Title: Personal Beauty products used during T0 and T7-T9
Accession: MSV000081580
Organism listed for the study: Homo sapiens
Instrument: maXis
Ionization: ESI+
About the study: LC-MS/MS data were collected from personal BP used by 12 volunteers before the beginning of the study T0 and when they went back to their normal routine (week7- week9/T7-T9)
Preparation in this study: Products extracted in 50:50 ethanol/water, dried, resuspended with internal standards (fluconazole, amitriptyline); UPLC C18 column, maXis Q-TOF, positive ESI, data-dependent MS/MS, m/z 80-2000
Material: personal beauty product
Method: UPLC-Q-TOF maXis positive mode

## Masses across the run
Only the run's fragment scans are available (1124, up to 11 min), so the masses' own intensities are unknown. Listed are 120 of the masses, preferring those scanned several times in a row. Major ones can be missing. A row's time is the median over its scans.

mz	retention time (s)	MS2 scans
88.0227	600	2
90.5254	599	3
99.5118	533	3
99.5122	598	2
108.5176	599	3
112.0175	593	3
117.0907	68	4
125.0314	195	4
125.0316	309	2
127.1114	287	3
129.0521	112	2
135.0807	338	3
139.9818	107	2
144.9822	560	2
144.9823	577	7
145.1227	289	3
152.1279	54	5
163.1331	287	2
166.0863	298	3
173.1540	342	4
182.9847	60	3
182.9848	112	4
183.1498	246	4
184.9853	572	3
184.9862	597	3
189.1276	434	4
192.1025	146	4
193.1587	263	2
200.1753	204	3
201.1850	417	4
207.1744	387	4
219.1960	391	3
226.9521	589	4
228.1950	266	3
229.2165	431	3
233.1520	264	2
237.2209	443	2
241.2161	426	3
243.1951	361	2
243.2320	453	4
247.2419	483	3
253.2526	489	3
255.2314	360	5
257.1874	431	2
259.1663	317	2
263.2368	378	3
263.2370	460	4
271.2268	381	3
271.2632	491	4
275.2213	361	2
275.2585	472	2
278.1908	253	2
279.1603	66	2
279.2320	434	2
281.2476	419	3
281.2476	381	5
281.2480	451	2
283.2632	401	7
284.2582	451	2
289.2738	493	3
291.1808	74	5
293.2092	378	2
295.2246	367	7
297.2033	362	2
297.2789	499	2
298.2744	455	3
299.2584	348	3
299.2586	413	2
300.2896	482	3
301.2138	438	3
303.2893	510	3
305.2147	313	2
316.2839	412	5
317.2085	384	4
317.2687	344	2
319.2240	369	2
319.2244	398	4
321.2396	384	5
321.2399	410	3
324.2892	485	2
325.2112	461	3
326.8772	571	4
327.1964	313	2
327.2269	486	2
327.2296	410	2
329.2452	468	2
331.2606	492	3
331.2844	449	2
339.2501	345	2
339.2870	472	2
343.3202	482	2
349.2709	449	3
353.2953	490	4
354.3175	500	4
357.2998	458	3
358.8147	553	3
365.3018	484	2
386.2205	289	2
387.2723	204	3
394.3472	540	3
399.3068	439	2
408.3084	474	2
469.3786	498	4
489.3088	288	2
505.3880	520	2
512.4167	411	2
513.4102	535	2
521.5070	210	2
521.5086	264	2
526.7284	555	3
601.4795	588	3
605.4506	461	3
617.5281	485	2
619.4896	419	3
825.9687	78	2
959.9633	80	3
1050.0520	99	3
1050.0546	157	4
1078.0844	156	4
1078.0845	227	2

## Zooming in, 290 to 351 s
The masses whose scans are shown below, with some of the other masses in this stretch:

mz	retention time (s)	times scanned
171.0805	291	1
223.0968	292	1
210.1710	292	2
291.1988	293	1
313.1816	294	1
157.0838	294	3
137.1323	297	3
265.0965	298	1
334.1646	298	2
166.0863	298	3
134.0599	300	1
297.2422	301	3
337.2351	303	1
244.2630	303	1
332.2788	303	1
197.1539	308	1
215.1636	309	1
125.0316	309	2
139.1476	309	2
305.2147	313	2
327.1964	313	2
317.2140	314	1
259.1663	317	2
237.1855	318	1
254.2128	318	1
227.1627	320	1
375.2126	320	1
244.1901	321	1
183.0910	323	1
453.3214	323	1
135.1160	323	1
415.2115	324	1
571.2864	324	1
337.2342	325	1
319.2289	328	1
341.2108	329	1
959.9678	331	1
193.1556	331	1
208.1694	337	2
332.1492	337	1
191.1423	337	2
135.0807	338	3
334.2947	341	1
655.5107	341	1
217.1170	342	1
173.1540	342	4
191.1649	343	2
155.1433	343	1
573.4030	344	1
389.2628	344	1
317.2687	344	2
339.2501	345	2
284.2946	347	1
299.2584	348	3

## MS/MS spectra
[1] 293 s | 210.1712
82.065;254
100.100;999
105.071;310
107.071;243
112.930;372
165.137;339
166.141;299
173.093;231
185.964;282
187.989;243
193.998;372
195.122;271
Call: Unassigned.

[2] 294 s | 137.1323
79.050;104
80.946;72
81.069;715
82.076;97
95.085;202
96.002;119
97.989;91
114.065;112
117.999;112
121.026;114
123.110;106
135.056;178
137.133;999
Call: The ion is C10H17+.
Assigned peaks: 137.133: C10H17+ precursor | 95.085: C7H11+ loss of C3H6 | 81.069: C6H9+ loss of C4H8

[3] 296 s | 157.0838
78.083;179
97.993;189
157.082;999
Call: Best ion formula, uncertain: C6H14NaO3+. Another ion of the same compound would help confirm this.

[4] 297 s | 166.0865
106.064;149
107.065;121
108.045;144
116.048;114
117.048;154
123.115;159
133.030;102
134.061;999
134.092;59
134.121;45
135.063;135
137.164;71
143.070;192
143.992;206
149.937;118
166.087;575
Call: The ion is C9H12NO2+.

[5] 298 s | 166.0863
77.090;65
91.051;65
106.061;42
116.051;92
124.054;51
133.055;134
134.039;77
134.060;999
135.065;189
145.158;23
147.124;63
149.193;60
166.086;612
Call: Ion C9H12NO2+, likely [M+H]+ of C9H11NO2; structure open.
Assigned peaks: 166.086: C9H12NO2+ precursor | 134.060: C8H8NO+ loss of CH4O | 116.051: C8H6N+
Candidates for C9H11NO2 [M+H]+, with the chance of each: Methyl 2-(methylamino)benzoate, CNc1ccccc1C(=O)OC: 0.39 | 2-methoxy-2,3-dihydro-1H-indol-5-ol, COC1Cc2cc(O)ccc2N1: 0.08 | other: 0.53

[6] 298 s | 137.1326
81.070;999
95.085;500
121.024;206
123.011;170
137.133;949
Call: The ion is C10H17+.
Assigned peaks: 137.133: C10H17+ precursor | 95.085: C7H11+ loss of C3H6 | 81.070: C6H9+ loss of C4H8

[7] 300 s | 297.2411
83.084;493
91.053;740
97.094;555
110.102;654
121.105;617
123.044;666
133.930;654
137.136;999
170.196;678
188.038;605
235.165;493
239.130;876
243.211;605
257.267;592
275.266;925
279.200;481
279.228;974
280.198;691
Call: Mass differences fit H2O to 279.228. Low-mass fragments fit 83.084 C6H11+.

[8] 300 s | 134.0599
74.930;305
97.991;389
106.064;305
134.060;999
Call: Best ion formula, uncertain: C8H8NO+.

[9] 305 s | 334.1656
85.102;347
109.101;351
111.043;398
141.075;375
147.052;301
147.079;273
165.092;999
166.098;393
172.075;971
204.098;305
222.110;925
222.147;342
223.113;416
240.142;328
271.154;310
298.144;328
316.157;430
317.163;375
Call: Best ion formula, uncertain: C18H24NO5+.
Assigned peaks: 298.144: C18H20NO3+ loss of 2 H2O | 222.147: C13H20NO2+ loss of C5H4O3 | 222.110: C12H16NO3+ loss of C6H8O2 | 172.075: C11H10NO+ loss of C7H14O4 | 165.092: C10H13O2+ loss of C8H11NO3 | 147.079: C10H11O+ loss of C8H13NO4 | 111.043: C6H7O2+ | 109.101: C8H13+ | 85.102: C6H13+

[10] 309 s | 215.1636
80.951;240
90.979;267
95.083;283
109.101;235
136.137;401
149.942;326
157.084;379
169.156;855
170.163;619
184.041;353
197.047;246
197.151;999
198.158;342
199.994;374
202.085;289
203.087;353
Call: Mass differences fit H2O to 197.151. Low-mass fragments fit 109.101 C8H13+.

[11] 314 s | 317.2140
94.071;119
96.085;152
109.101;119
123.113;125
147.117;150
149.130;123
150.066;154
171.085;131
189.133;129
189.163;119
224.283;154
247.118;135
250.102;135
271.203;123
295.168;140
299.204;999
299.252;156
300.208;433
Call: Mass differences fit H2O to 299.204. Low-mass fragments fit 147.117 C11H15+, 109.101 C8H13+.

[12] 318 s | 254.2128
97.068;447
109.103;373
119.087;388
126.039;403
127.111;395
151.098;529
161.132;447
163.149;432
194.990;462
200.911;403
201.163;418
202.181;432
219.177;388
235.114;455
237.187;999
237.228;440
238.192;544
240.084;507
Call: Best ion formula, uncertain: C15H28NO2+. Much of the strong signal is not assigned to this ion.

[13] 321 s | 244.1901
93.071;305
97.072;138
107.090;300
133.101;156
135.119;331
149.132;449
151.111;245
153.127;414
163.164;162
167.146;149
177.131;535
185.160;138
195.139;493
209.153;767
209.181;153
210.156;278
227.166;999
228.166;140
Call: The ion is C13H26NO3+.
Assigned peaks: 227.166: C13H23O3+ loss of NH3 | 209.153: C13H21O2+ loss of H2O + NH3 | 195.139: C12H19O2+ | 153.127: C10H17O+ loss of C3H9NO2 | 151.111: C10H15O+ | 149.132: C11H17+ | 133.101: C10H13+ | 93.071: C7H9+
Candidates for C13H22O3 [M+NH4]+, with the chance of each: Methyl dihydrojasmonate, CCCCCC1C(=O)CCC1CC(=O)OC: 0.10 | other: 0.90

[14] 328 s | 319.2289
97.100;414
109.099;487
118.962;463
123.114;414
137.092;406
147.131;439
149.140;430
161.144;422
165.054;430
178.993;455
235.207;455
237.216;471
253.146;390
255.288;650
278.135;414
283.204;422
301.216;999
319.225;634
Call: Mass differences fit H2O to 301.216. Low-mass fragments fit 149.140 C5H17N4O+.

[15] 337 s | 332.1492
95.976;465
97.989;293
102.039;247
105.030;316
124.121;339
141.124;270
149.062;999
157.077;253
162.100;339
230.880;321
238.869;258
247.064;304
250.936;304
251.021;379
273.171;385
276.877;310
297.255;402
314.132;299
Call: Best ion formula, uncertain: C18H22NO5+. Much of the strong signal is not assigned to this ion.

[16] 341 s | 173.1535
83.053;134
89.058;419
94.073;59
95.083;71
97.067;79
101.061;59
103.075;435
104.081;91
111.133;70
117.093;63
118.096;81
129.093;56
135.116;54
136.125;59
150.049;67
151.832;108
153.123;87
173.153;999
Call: The ion is C10H21O2+. This scan alone may not settle the call.

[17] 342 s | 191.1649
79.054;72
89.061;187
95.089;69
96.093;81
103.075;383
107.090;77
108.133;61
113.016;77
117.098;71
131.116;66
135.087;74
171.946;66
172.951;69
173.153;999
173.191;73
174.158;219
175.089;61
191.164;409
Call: Best ion formula, uncertain: C10H23O3+. Another ion of the same compound would help confirm this.
Assigned peaks: 191.164: C10H23O3+ precursor | 173.153: C10H21O2+ loss of H2O | 103.075: C5H11O2+ loss of C5H12O | 89.061: C4H9O2+ loss of C6H14O | 79.054: C6H7+

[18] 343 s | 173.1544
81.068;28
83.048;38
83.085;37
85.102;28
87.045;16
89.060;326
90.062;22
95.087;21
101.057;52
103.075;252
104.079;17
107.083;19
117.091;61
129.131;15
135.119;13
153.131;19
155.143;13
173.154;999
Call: Tentatively Capric acid, CCCCCCCCCC(=O)O (C10H20O2, [M+H]+).
Assigned peaks: 173.154: C10H21O2+ precursor | 117.091: C6H13O2+ loss of C4H8 | 103.075: C5H11O2+ loss of C5H10 | 95.087: C7H11+ | 87.045: C4H7O2+ loss of C6H14 | 85.102: C6H13+ loss of C4H8O2 | 83.085: C6H11+ loss of C4H10O2
Candidates for C10H20O2 [M+H]+, with the chance of each: Capric acid, CCCCCCCCCC(=O)O: 0.61 | other: 0.39

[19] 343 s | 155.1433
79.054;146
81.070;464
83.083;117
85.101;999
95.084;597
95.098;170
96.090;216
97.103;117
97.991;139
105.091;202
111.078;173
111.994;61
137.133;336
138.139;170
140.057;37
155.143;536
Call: The ion is C10H19O+.
Assigned peaks: 155.143: C10H19O+ precursor | 137.133: C10H17+ loss of H2O | 95.084: C7H11+ loss of C3H8O | 85.101: C6H13+ loss of C4H6O | 81.070: C6H9+ loss of C4H10O | 79.054: C6H7+
Candidates for C10H20O2 [M+H-H2O]+, with the chance of each: Capric acid, CCCCCCCCCC(=O)O: 0.18 | 3-hydroxydecan-4-one, CCCCCCC(=O)C(O)CC: 0.04 | other: 0.78

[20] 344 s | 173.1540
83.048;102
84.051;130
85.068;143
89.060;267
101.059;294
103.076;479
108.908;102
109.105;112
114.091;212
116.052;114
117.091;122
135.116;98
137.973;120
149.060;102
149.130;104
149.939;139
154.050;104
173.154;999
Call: Ion C10H21O2+, likely [M+H]+ of C10H20O2; structure open.

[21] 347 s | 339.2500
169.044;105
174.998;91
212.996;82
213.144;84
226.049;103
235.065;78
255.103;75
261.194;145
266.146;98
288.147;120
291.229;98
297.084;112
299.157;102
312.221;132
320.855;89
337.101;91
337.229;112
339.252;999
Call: Best ion formula, uncertain: C18H36NaO4+. Another ion of the same compound would help confirm this.

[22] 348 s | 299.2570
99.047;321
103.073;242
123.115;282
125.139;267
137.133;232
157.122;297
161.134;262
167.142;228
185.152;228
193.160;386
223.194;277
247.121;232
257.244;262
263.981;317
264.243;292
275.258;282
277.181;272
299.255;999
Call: Best ion formula, uncertain: C18H35O3+. This scan alone may not settle the call. Much of the strong signal is not assigned to this ion.

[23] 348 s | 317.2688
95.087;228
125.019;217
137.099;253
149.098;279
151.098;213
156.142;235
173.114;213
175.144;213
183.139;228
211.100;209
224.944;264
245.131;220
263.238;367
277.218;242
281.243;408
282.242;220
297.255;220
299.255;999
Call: Best ion formula, uncertain: C18H37O4+. Much of the strong signal is not assigned to this ion.

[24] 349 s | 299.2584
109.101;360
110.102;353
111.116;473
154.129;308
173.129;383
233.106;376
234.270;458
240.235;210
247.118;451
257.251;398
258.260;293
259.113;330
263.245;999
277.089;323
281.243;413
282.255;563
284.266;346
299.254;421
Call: Best ion formula, uncertain: C18H35O3+. Much of the strong signal is not assigned to this ion.

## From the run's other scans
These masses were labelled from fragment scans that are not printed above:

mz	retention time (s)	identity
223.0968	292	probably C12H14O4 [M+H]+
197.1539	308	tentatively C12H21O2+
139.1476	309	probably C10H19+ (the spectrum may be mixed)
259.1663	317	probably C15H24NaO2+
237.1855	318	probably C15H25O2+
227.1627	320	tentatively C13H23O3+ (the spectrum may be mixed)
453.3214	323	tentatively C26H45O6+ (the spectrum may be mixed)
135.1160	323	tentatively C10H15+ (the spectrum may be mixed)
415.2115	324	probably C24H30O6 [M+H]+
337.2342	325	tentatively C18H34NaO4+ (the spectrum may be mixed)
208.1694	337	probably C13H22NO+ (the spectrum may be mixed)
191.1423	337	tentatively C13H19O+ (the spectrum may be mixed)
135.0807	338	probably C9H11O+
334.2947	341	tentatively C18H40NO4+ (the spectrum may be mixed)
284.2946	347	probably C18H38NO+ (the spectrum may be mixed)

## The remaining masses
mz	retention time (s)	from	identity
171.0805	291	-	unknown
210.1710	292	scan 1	unknown
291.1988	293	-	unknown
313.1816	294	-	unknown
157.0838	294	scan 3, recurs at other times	tentatively C6H14NaO3+ (perhaps background, or a peak's tail)
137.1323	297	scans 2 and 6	C10H17+
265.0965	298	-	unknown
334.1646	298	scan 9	tentatively C18H24NO5+
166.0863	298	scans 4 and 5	probably C9H11NO2 [M+H]+
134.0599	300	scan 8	tentatively C8H8NO+
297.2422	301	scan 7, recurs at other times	unknown (perhaps background, or a peak's tail)
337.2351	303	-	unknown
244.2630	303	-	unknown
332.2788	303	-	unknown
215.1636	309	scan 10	unknown
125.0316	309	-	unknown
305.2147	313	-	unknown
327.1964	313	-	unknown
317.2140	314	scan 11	unknown
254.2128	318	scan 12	tentatively C15H28NO2+ (the spectrum may be mixed)
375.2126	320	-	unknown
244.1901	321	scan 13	C13H26NO3+
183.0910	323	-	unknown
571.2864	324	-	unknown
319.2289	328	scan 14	unknown
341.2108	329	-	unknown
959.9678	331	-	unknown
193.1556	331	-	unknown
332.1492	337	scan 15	tentatively C18H22NO5+ (the spectrum may be mixed)
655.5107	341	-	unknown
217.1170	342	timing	probably [M+2Na-H]+ of the molecule that gives 173.1540 (tentatively Capric acid)
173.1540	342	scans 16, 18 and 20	tentatively Capric acid, C10H20O2 [M+H]+
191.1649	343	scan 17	tentatively C10H23O3+
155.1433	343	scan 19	C10H19O+
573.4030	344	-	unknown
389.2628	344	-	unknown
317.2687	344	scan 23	tentatively C18H37O4+ (the spectrum may be mixed)
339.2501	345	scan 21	tentatively C18H36NaO4+
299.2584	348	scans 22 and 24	tentatively C18H35O3+ (the spectrum may be mixed)

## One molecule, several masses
- At 342 s, 2 masses probably come from one molecule, tentatively Capric acid (C10H20O2): 173.1540 [M+H]+ and 217.1170 [M+2Na-H]+.